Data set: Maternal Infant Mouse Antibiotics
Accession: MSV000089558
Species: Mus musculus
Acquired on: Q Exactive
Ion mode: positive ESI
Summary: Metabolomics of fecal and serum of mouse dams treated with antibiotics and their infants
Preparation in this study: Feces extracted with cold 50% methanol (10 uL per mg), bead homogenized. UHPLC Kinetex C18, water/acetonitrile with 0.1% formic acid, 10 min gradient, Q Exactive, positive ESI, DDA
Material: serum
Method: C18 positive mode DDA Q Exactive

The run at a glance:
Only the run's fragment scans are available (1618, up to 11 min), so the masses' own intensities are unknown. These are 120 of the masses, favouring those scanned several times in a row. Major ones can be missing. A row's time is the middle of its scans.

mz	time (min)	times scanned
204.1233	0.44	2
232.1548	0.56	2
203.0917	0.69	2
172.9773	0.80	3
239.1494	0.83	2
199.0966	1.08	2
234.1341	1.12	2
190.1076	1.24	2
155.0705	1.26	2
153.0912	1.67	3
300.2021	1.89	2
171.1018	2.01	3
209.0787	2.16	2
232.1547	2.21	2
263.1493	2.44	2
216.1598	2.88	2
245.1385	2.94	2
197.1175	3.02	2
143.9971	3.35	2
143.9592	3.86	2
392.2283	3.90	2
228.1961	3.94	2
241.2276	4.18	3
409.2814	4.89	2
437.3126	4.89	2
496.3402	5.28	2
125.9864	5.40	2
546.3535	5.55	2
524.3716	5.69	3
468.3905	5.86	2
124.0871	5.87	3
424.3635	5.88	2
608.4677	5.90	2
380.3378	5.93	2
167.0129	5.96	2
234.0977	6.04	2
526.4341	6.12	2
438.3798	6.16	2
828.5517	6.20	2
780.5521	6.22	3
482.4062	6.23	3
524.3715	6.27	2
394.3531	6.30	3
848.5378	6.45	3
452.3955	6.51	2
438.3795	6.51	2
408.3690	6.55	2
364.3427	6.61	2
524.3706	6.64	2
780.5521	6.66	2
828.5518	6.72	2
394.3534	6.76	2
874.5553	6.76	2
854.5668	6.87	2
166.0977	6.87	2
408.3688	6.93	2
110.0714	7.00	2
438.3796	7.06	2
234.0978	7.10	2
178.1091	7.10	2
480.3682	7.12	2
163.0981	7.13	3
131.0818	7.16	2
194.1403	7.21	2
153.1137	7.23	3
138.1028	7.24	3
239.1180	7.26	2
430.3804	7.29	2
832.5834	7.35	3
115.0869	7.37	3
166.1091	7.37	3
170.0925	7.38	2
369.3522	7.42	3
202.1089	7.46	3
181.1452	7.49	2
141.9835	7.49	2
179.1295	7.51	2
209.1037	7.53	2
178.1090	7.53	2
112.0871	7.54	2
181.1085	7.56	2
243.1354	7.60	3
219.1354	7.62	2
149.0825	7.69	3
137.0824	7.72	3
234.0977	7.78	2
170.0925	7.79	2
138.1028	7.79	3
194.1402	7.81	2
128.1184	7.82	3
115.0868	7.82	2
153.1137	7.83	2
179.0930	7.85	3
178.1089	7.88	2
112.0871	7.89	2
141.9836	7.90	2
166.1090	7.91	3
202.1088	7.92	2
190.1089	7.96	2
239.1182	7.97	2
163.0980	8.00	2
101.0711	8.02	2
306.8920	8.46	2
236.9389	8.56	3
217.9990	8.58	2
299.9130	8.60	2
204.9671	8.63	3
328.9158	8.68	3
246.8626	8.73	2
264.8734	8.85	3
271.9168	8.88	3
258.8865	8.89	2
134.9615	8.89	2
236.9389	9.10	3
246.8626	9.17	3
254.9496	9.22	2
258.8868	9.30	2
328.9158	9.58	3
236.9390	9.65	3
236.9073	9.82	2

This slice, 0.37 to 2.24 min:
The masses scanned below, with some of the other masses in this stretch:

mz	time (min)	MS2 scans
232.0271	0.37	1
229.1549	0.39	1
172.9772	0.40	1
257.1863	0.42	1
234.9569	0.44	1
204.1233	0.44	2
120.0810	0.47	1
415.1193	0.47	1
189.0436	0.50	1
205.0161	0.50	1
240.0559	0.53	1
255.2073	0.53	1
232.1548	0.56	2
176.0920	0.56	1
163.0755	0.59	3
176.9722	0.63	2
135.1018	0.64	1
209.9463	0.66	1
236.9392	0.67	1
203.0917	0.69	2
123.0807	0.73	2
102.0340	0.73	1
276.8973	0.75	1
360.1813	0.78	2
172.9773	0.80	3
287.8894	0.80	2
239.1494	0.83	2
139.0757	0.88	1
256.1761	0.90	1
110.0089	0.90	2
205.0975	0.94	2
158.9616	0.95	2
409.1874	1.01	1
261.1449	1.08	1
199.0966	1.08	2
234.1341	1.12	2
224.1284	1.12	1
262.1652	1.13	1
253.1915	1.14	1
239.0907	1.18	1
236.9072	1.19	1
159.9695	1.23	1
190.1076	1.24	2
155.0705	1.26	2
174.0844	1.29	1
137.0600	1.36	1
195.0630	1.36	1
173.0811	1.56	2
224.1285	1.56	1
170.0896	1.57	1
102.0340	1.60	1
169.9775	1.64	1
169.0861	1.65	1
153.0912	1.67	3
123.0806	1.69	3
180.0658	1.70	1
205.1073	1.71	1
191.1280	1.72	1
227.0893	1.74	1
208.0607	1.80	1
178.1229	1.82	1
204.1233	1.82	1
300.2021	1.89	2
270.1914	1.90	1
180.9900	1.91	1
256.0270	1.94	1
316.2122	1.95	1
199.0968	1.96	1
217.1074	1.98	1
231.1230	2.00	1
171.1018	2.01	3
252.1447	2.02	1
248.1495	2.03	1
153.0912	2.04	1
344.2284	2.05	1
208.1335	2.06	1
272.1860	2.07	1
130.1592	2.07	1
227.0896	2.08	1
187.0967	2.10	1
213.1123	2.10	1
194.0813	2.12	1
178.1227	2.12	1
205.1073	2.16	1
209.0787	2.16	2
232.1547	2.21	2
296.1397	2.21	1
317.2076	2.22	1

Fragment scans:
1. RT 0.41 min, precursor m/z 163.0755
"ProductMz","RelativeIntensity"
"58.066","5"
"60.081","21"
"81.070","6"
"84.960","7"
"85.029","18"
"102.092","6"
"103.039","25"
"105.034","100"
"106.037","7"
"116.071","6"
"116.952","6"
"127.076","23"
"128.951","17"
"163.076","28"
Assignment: Likely Benzoylacetone, CC(=O)CC(=O)c1ccccc1 (C10H10O2, [M+H]+).
Ranked candidates for C10H10O2 [M+H]+: Benzoylacetone, CC(=O)CC(=O)c1ccccc1 74%; other 26%
Peaks: m/z 163.076 C10H11O2+ precursor; m/z 105.034 C7H5O+ benzoyl; m/z 85.029 C4H5O2+ from *C(=O)CC(C)=O; m/z 81.070 C6H9+ loss of C4H2O2

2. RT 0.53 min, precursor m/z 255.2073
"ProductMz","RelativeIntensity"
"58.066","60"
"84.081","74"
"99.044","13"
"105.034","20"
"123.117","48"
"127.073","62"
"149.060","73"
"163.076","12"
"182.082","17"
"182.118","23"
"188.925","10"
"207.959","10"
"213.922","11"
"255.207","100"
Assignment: Tentative composition C14H27N2O2+.
Peaks: m/z 255.207 C14H27N2O2+ precursor; m/z 182.118 C10H16NO2+ loss of C4H11N; m/z 123.117 C9H15+; m/z 105.034 C7H5O+; m/z 99.044 C5H7O2+; m/z 84.081 C5H10N+; m/z 58.066 C3H8N+

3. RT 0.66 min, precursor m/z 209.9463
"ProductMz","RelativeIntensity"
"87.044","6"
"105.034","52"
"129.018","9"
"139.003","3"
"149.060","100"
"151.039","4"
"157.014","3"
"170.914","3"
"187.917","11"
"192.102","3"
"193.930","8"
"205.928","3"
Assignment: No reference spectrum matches. Formula: undetermined.

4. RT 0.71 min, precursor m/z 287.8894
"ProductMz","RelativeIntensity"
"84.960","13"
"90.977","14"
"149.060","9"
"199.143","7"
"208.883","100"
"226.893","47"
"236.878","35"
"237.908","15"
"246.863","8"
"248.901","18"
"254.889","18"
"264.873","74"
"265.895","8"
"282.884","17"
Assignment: Reads as inorganic or metal-containing ion.

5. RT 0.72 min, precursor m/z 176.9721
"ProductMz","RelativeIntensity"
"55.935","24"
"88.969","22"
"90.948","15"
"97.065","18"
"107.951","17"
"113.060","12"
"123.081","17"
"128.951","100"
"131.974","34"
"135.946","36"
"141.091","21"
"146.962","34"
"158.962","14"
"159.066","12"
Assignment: Reads as inorganic or metal-containing ion.

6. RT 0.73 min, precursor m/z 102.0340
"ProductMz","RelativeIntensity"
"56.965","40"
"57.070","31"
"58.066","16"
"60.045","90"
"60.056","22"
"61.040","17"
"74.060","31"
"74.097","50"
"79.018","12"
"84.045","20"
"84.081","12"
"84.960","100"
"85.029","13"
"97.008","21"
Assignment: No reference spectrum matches. Formula: undetermined.

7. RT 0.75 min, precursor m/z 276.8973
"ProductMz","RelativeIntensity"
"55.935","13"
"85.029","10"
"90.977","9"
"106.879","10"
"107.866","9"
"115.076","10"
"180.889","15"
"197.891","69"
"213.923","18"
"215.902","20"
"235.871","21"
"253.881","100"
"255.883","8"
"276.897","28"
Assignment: Reads as inorganic or metal-containing ion.

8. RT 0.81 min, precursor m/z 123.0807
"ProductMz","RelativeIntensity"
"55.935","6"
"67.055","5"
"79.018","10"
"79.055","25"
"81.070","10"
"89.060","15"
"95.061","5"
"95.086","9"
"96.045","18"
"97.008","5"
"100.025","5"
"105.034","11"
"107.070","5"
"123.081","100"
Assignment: Likely formula C8H10O ([M+H]+, ion C8H11O+).

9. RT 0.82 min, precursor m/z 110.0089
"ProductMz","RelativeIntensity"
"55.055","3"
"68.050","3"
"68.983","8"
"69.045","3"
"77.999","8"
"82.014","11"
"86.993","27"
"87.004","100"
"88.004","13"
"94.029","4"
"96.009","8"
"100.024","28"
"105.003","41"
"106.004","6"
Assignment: Probably not a sample metabolite as such: magnesium adduct ion, MgC3H4NO2+.

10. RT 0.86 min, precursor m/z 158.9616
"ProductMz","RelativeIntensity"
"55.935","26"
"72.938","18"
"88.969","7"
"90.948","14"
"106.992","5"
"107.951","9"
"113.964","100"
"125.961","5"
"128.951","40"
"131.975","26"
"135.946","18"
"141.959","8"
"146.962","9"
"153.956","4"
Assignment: Reads as salt cluster ion.

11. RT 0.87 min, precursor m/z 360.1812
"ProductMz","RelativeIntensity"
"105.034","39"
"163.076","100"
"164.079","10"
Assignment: [M+NH4]+ of C20H22O5; best candidate, uncertain: Di(propylene glycol) dibenzoate, CC(COCC(C)OC(=O)c1ccccc1)OC(=O)c1ccccc1. Likely class: Benzene and substituted derivatives.
Ranked candidates for C20H22O5 [M+NH4]+: Di(propylene glycol) dibenzoate, CC(COCC(C)OC(=O)c1ccccc1)OC(=O)c1ccccc1 63%; 2-(2-benzoyloxypropoxy)propyl benzoate, CC(COC(=O)c1ccccc1)OCC(C)OC(=O)c1ccccc1 14%; 2-(1-benzoyloxypropan-2-yloxy)propyl benzoate, CC(COC(=O)c1ccccc1)OC(C)COC(=O)c1ccccc1 6%; 3-(3-benzoyloxypropoxy)propyl benzoate, O=C(OCCCOCCCOC(=O)c1ccccc1)c1ccccc1 4%; other 13%
Peaks: m/z 163.076 C10H11O2+; m/z 105.034 C7H5O+

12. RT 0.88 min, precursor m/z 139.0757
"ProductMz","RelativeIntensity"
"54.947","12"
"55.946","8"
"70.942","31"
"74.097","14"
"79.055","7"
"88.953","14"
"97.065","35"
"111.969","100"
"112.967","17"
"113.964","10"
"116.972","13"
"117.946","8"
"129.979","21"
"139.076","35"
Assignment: Tentative composition C8H11O2+. Some main peaks are unassigned, so the spectrum may be mixed.

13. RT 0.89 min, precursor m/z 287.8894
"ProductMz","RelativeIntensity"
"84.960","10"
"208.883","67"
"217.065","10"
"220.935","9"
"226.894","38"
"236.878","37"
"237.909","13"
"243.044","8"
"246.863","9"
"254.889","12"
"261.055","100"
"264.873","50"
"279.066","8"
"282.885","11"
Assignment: Reads as inorganic or metal-containing ion.

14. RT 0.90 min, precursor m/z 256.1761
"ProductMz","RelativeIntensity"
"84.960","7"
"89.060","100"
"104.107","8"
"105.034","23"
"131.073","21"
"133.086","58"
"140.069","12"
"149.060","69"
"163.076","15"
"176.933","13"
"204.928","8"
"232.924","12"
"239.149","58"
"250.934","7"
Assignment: [M+NH4]+ of C10H22O6; best candidate, uncertain: pentaethylene glycol, OCCOCCOCCOCCOCCO.
Ranked candidates for C10H22O6 [M+NH4]+: pentaethylene glycol, OCCOCCOCCOCCOCCO 64%; other 36%
Peaks: m/z 239.149 C10H23O6+ loss of NH3; m/z 133.086 C6H13O3+; m/z 105.034 C7H5O+; m/z 89.060 C4H9O2+

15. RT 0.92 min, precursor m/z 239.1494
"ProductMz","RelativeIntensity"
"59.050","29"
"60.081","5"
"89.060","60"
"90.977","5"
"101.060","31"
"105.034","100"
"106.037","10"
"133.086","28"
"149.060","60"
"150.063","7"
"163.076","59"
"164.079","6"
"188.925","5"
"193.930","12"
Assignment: Appears at about the same time as scan 14, and together they fit one molecule, C10H22O6, as [M+NH4]+ there and [M+H]+ here. [M+H]+ of C10H22O6; a weak lead is pentaethylene glycol, OCCOCCOCCOCCOCCO or something close to it. A better scan would help confirm this.
Ranked candidates for C10H22O6 [M+H]+: pentaethylene glycol, OCCOCCOCCOCCOCCO 43%; other 57%
Peaks: m/z 133.086 C6H13O3+; m/z 105.034 C7H5O+; m/z 101.060 C5H9O2+; m/z 89.060 C4H9O2+; m/z 59.050 C3H7O+

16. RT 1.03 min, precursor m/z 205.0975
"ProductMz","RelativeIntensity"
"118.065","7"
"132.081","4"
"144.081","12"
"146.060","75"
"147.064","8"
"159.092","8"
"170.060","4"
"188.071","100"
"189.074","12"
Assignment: Putatively Tryptophan (C11H12N2O2, [M+H]+): NC(Cc1c[nH]c2ccccc12)C(=O)O Alternative with the same formula: O=C(O)CNCc1c[nH]c2ccccc12. (Indoles and derivatives).
Peaks: m/z 188.071 C11H10NO2+ loss of NH3; m/z 170.060 C11H8NO+ loss of H2O + NH3; m/z 159.092 C10H11N2+ loss of CH2O2; m/z 146.060 C9H8NO+ loss of C2H5NO; m/z 144.081 C10H10N+ loss of CH3NO2; m/z 132.081 C9H10N+ loss of C2H3NO2; m/z 118.065 C8H8N+ loss of C3H5NO2

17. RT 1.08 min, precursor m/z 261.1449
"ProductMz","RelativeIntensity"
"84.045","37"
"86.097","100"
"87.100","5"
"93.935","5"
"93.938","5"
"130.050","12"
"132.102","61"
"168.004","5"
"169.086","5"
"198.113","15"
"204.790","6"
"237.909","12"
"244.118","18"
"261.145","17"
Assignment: Neutral formula C11H20N2O5 ([M+H]+); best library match gamma-Glutamylleucine, SMILES CC(C)CC(N=C(O)CCC(N)C(=O)O)C(=O)O. Isomers are not excluded. Belongs to Organic acids and derivatives / Carboxylic acids and derivatives.
Peaks: m/z 261.145 C11H21N2O5+ precursor; m/z 244.118 C11H18NO5+ loss of NH3; m/z 198.113 C10H16NO3+ loss of CH5NO2; m/z 169.086 C9H13O3+ loss of C2H8N2O2; m/z 132.102 C6H14NO2+; m/z 130.050 C5H8NO3+; m/z 86.097 C5H12N+; m/z 84.045 C4H6NO+

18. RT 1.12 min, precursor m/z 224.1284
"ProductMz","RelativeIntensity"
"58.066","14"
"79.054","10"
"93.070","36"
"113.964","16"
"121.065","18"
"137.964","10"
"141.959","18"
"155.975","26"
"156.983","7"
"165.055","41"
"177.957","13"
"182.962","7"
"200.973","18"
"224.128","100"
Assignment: The ion is C12H18NO3+.
Peaks: m/z 224.128 C12H18NO3+ precursor; m/z 165.055 C9H9O3+ loss of C3H9N; m/z 121.065 C8H9O+; m/z 93.070 C7H9+; m/z 79.054 C6H7+; m/z 58.066 C3H8N+

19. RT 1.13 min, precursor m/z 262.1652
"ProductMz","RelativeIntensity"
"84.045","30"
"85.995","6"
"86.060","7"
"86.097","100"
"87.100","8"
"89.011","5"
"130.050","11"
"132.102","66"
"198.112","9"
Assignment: The ion is C12H24NO5+. Likely class: Carboxylic acids and derivatives.
Peaks: m/z 198.112 C10H16NO3+; m/z 132.102 C6H14NO2+; m/z 130.050 C5H8NO3+; m/z 86.097 C5H12N+; m/z 86.060 C4H8NO+; m/z 84.045 C4H6NO+

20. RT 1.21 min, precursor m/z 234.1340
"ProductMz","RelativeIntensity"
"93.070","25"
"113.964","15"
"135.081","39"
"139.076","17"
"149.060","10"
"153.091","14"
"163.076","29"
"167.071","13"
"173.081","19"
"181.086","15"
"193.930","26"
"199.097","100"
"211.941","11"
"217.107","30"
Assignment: The ion is C10H20NO5+.
Peaks: m/z 217.107 C10H17O5+ loss of NH3; m/z 199.097 C10H15O4+ loss of H2O + NH3; m/z 181.086 C10H13O3+ loss of 2 H2O + NH3; m/z 173.081 C8H13O4+ loss of C2H7NO; m/z 167.071 C9H11O3+; m/z 163.076 C10H11O2+; m/z 153.091 C9H13O2+; m/z 149.060 C9H9O2+; m/z 139.076 C8H11O2+; m/z 135.081 C9H11O+; m/z 93.070 C7H9+

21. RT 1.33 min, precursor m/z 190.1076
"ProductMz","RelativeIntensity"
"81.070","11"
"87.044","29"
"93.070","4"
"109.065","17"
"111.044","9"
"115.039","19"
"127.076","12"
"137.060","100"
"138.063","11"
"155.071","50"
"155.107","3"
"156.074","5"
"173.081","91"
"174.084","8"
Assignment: The ion is C8H16NO4+.
Peaks: m/z 173.081 C8H13O4+ loss of NH3; m/z 155.071 C8H11O3+ loss of H2O + NH3; m/z 137.060 C8H9O2+ loss of 2 H2O + NH3; m/z 127.076 C7H11O2+ loss of CH5NO2; m/z 115.039 C5H7O3+ loss of C3H9NO; m/z 111.044 C6H7O2+; m/z 109.065 C7H9O+; m/z 87.044 C4H7O2+; m/z 81.070 C6H9+

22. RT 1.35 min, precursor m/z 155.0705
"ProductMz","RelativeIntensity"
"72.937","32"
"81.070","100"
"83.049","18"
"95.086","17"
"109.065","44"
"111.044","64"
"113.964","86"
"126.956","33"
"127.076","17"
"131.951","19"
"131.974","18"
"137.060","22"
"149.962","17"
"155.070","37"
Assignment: The ion is C8H11O3+.
Peaks: m/z 155.070 C8H11O3+ precursor; m/z 137.060 C8H9O2+ loss of H2O; m/z 127.076 C7H11O2+ loss of CO; m/z 111.044 C6H7O2+ loss of C2H4O; m/z 109.065 C7H9O+ loss of CH2O2; m/z 83.049 C5H7O+ loss of C3H4O2; m/z 81.070 C6H9+ loss of C2H2O3

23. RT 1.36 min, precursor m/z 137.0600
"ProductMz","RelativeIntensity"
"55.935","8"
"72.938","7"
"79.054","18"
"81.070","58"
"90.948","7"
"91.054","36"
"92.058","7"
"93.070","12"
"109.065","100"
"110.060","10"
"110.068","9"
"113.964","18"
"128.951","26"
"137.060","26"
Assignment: The ion is C8H9O2+.
Peaks: m/z 137.060 C8H9O2+ precursor; m/z 109.065 C7H9O+ loss of CO; m/z 93.070 C7H9+ loss of CO2; m/z 91.054 C7H7+ loss of CH2O2; m/z 81.070 C6H9+ loss of C2O2; m/z 79.054 C6H7+ loss of C2H2O2

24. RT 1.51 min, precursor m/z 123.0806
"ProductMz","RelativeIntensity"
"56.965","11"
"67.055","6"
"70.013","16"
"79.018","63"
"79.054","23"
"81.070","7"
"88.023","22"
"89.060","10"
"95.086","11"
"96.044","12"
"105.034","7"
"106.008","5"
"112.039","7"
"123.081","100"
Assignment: Likely formula C8H10O ([M+H]+, ion C8H11O+).
Peaks: m/z 123.081 C8H11O+ precursor; m/z 95.086 C7H11+ loss of CO; m/z 81.070 C6H9+ loss of C2H2O; m/z 79.054 C6H7+ loss of C2H4O; m/z 79.018 C5H3O+ loss of C3H8; m/z 67.055 C5H7+ loss of C3H4O

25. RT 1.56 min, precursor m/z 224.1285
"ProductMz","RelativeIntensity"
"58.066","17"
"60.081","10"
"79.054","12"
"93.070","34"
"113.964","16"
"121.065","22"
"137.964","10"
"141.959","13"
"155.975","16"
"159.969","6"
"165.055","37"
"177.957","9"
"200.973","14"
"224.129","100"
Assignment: The ion is C12H18NO3+.
Peaks: m/z 224.129 C12H18NO3+ precursor; m/z 165.055 C9H9O3+ loss of C3H9N; m/z 121.065 C8H9O+; m/z 93.070 C7H9+; m/z 79.054 C6H7+; m/z 60.081 C3H10N+; m/z 58.066 C3H8N+

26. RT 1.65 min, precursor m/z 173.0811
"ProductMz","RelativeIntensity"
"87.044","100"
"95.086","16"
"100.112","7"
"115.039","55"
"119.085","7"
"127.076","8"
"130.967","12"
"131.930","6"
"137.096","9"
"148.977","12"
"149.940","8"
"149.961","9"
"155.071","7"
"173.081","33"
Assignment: The ion is C8H13O4+.
Peaks: m/z 173.081 C8H13O4+ precursor; m/z 155.071 C8H11O3+ loss of H2O; m/z 127.076 C7H11O2+ loss of CH2O2; m/z 115.039 C5H7O3+ loss of C3H6O; m/z 95.086 C7H11+ loss of CH2O4; m/z 87.044 C4H7O2+ loss of C4H6O2

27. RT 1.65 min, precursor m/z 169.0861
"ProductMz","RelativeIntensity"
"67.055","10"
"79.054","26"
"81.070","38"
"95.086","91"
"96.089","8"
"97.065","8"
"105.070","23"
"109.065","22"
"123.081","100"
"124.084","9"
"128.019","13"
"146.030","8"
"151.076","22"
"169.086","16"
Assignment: The ion is C9H13O3+.
Peaks: m/z 169.086 C9H13O3+ precursor; m/z 151.076 C9H11O2+ loss of H2O; m/z 123.081 C8H11O+ loss of CH2O2; m/z 109.065 C7H9O+ loss of C2H4O2; m/z 105.070 C8H9+ loss of CH2O2 + H2O; m/z 97.065 C6H9O+ loss of C3H4O2; m/z 95.086 C7H11+ loss of C2H2O3; m/z 81.070 C6H9+ loss of C3H4O3; m/z 79.054 C6H7+ loss of C3H6O3; m/z 67.055 C5H7+

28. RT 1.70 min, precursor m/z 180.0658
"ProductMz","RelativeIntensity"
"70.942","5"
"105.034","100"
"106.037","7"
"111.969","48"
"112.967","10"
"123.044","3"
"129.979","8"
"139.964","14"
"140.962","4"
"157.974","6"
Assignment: The ion is C9H10NO3+. Likely class: Benzene and substituted derivatives.
Peaks: m/z 105.034 C7H5O+ loss of C2H5NO2

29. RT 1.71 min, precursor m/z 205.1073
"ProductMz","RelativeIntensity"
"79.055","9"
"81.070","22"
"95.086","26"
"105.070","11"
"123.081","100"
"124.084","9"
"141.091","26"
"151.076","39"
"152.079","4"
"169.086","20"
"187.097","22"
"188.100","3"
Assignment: Likely formula C9H16O5 ([M+H]+, ion C9H17O5+).
Peaks: m/z 187.097 C9H15O4+ loss of H2O; m/z 169.086 C9H13O3+ loss of 2 H2O; m/z 151.076 C9H11O2+ loss of 3 H2O; m/z 141.091 C8H13O2+ loss of CH2O2 + H2O; m/z 123.081 C8H11O+; m/z 105.070 C8H9+; m/z 95.086 C7H11+; m/z 81.070 C6H9+; m/z 79.055 C6H7+

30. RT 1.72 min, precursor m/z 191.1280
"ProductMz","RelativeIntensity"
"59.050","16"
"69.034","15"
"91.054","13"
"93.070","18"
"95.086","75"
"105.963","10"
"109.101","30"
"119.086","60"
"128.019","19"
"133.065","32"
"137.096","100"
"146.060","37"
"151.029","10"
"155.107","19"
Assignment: Likely formula C9H18O4 ([M+H]+, ion C9H19O4+).
Peaks: m/z 155.107 C9H15O2+ loss of 2 H2O; m/z 137.096 C9H13O+ loss of 3 H2O; m/z 119.086 C9H11+; m/z 109.101 C8H13+; m/z 95.086 C7H11+; m/z 93.070 C7H9+; m/z 91.054 C7H7+; m/z 69.034 C4H5O+; m/z 59.050 C3H7O+

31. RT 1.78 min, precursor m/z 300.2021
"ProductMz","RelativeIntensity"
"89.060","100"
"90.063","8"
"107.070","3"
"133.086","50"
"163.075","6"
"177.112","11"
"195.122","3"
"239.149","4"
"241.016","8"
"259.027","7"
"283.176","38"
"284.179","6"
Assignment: Best structure, with high confidence: Hexaethylene glycol, OCCOCCOCCOCCOCCOCCO (C12H26O7, [M+NH4]+). Likely class: Organooxygen compounds.
Ranked candidates for C12H26O7 [M+NH4]+: Hexaethylene glycol, OCCOCCOCCOCCOCCOCCO 94%; other 6%
Peaks: m/z 283.176 C12H27O7+ loss of NH3; m/z 239.149 C10H23O6+ from *OCCOCCOCCOCCOCCO; m/z 163.075 C10H11O2+; m/z 133.086 C6H13O3+ from *CCOCCOCCO; m/z 89.060 C4H9O2+ from *CCOCCO

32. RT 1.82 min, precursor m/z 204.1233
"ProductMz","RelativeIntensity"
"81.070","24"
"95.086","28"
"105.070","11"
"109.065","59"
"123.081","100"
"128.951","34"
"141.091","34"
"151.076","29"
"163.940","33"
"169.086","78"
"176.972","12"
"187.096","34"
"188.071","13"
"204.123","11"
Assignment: Likely formula C9H14O4 ([M+NH4]+, ion C9H18NO4+).
Peaks: m/z 204.123 C9H18NO4+ precursor; m/z 187.096 C9H15O4+ loss of NH3; m/z 169.086 C9H13O3+ loss of H2O + NH3; m/z 151.076 C9H11O2+ loss of 2 H2O + NH3; m/z 141.091 C8H13O2+ loss of CH5NO2; m/z 123.081 C8H11O+; m/z 109.065 C7H9O+; m/z 105.070 C8H9+; m/z 95.086 C7H11+; m/z 81.070 C6H9+

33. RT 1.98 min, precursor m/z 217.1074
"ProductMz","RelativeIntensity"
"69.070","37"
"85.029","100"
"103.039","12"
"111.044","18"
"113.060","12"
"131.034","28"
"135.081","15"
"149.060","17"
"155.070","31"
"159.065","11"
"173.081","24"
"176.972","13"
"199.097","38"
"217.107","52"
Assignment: The ion is C10H17O5+.
Peaks: m/z 217.107 C10H17O5+ precursor; m/z 199.097 C10H15O4+ loss of H2O; m/z 173.081 C8H13O4+ loss of C2H4O; m/z 159.065 C7H11O4+ loss of C3H6O; m/z 155.070 C8H11O3+ loss of C2H6O2; m/z 149.060 C9H9O2+; m/z 135.081 C9H11O+; m/z 131.034 C5H7O4+ loss of C5H10O; m/z 113.060 C6H9O2+; m/z 111.044 C6H7O2+; m/z 103.039 C4H7O3+; m/z 85.029 C4H5O2+; m/z 69.070 C5H9+

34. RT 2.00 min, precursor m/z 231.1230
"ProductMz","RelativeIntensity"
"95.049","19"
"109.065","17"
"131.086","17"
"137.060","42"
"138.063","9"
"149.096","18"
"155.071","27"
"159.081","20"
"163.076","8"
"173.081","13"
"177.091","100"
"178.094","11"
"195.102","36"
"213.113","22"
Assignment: Likely formula C11H18O5 ([M+H]+, ion C11H19O5+).
Peaks: m/z 213.113 C11H17O4+ loss of H2O; m/z 195.102 C11H15O3+ loss of 2 H2O; m/z 177.091 C11H13O2+ loss of 3 H2O; m/z 173.081 C8H13O4+ loss of C3H6O; m/z 163.076 C10H11O2+; m/z 159.081 C11H11O+; m/z 155.071 C8H11O3+ loss of C3H8O2; m/z 149.096 C10H13O+; m/z 137.060 C8H9O2+; m/z 131.086 C10H11+; m/z 109.065 C7H9O+; m/z 95.049 C6H7O+

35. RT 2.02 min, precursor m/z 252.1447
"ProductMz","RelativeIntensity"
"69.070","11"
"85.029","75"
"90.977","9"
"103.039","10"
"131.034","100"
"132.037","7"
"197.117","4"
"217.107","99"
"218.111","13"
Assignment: Likely formula C10H18O6 ([M+NH4]+, ion C10H22NO6+).
Peaks: m/z 217.107 C10H17O5+ loss of H2O + NH3; m/z 131.034 C5H7O4+; m/z 103.039 C4H7O3+; m/z 85.029 C4H5O2+; m/z 69.070 C5H9+

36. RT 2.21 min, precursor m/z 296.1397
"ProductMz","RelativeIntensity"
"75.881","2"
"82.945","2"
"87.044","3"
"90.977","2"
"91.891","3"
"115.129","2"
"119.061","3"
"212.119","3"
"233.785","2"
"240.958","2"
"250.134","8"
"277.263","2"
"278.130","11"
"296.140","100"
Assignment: Likely formula C17H17N3O2 ([M+H]+, ion C17H18N3O2+).
Peaks: m/z 296.140 C17H18N3O2+ precursor; m/z 278.130 C17H16N3O+ loss of H2O; m/z 250.134 C16H16N3+ loss of CH2O2; m/z 212.119 C13H14N3+ loss of C4H4O2; m/z 119.061 C7H7N2+; m/z 87.044 C4H7O2+

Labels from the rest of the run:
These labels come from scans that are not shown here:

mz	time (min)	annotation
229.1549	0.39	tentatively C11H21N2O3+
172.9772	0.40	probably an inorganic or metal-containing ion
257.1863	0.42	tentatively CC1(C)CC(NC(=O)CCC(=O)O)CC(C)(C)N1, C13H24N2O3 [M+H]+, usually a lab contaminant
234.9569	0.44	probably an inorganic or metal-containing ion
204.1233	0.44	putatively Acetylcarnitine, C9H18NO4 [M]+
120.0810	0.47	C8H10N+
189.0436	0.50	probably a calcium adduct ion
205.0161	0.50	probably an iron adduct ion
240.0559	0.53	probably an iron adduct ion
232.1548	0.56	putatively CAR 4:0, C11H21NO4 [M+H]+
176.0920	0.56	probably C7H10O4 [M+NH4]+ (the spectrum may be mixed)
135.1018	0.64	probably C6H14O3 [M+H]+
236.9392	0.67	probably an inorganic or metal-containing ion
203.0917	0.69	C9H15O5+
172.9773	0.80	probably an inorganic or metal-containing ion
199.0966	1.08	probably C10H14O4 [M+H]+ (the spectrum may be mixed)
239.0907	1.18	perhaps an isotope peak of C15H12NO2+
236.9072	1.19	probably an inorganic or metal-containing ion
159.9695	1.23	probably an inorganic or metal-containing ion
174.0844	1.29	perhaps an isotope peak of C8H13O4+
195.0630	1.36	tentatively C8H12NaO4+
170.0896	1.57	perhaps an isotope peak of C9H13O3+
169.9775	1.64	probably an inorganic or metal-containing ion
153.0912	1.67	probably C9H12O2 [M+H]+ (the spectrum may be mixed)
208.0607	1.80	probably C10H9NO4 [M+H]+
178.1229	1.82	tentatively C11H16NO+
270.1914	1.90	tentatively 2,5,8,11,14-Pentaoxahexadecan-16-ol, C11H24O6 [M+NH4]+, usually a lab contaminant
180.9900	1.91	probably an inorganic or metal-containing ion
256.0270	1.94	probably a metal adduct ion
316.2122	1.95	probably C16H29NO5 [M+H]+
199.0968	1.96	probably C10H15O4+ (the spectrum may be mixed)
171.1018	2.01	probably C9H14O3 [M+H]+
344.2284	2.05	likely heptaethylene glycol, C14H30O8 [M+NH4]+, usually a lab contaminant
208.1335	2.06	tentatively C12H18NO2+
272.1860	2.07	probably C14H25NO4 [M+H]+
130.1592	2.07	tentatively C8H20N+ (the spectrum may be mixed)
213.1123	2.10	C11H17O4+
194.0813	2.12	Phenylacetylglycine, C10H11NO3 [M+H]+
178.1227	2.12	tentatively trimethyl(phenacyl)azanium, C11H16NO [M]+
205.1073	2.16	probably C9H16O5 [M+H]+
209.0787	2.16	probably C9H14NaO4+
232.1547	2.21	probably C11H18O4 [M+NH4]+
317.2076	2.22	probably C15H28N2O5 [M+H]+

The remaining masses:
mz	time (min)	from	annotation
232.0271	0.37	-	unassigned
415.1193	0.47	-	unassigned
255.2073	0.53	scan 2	tentatively C14H27N2O2+
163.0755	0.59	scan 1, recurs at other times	likely Benzoylacetone, C10H10O2 [M+H]+ (perhaps background, or a peak's tail)
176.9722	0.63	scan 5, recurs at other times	probably an inorganic or metal-containing ion (perhaps background, or a peak's tail)
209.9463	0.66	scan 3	unassigned
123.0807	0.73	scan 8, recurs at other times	probably C8H10O [M+H]+ (perhaps background, or a peak's tail)
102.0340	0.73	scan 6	unassigned
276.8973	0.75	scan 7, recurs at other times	probably an inorganic or metal-containing ion (perhaps background, or a peak's tail)
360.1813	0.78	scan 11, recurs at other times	tentatively Di(propylene glycol) dibenzoate, C20H22O5 [M+NH4]+, usually a lab contaminant (perhaps background, or a peak's tail)
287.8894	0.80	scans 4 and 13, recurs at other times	probably an inorganic or metal-containing ion (perhaps background, or a peak's tail)
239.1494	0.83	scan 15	tentatively pentaethylene glycol or an isomer, C10H22O6 [M+H]+, usually a lab contaminant
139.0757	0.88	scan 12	tentatively C8H11O2+ (the spectrum may be mixed)
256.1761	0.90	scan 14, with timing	probably [M+NH4]+ of the molecule that gives 239.1494 (tentatively pentaethylene glycol or an isomer), usually a lab contaminant
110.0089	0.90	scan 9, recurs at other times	probably a magnesium adduct ion (perhaps background, or a peak's tail)
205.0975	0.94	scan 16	putatively Tryptophan or an isomer, C11H12N2O2 [M+H]+
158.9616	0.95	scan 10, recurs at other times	probably a salt cluster ion (perhaps background, or a peak's tail)
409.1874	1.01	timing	probably [2M+H]+ of the molecule that gives 205.0975 (putatively Tryptophan or an isomer)
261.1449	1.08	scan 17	putatively gamma-Glutamylleucine or an isomer, C11H20N2O5 [M+H]+
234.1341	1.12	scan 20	C10H20NO5+
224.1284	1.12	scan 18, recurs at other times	C12H18NO3+ (perhaps background, or a peak's tail)
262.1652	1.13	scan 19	C12H24NO5+
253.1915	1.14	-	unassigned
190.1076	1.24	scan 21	C8H16NO4+
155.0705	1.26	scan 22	C8H11O3+
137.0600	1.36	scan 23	C8H9O2+
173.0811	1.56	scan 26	C8H13O4+
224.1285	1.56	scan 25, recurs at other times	C12H18NO3+ (perhaps background, or a peak's tail)
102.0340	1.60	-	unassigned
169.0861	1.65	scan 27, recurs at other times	C9H13O3+ (perhaps background, or a peak's tail)
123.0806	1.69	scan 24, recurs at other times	probably C8H10O [M+H]+ (perhaps background, or a peak's tail)
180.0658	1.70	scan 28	C9H10NO3+
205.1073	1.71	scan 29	probably C9H16O5 [M+H]+
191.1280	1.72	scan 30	probably C9H18O4 [M+H]+
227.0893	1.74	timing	probably [M+Na]+ of the molecule that gives 205.1073 (C9H16O5)
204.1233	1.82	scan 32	probably C9H14O4 [M+NH4]+
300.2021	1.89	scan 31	Hexaethylene glycol, C12H26O7 [M+NH4]+, usually a lab contaminant
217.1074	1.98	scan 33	C10H17O5+
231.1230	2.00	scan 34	probably C11H18O5 [M+H]+
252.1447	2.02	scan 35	probably C10H18O6 [M+NH4]+
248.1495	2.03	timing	probably [M+NH4]+ of the molecule that gives 231.1230 (C11H18O5)
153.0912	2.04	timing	probably [M+H-H2O]+ of the molecule that gives 171.1018 (C9H14O3)
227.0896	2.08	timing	probably [M+Na]+ of the molecule that gives 205.1073 (C9H16O5)
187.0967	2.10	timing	probably [M+H-H2O]+ of the molecule that gives 205.1073 (C9H16O5)
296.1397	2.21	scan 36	probably C17H17N3O2 [M+H]+

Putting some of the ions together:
- At 0.83 min, 2 masses probably come from one molecule, tentatively pentaethylene glycol or an isomer (C10H22O6), usually a lab contaminant: 239.1494 [M+H]+ and 256.1761 [M+NH4]+.
- At 0.94 min, 2 masses probably come from one molecule, putatively Tryptophan or an isomer (C11H12N2O2): 205.0975 [M+H]+ and 409.1874 [2M+H]+.
- At 1.71 min, 2 masses probably come from one molecule, C9H16O5: 205.1073 [M+H]+ and 227.0893 [M+Na]+.
- At 2.00 min, 2 masses probably come from one molecule, C11H18O5: 231.1230 [M+H]+ and 248.1495 [M+NH4]+.
- At 2.01 min, 2 masses probably come from one molecule, C9H14O3: 171.1018 [M+H]+ and 153.0912 [M+H-H2O]+.
- At 2.16 min, 3 masses probably come from one molecule, C9H16O5: 205.1073 [M+H]+, 227.0896 [M+Na]+ and 187.0967 [M+H-H2O]+.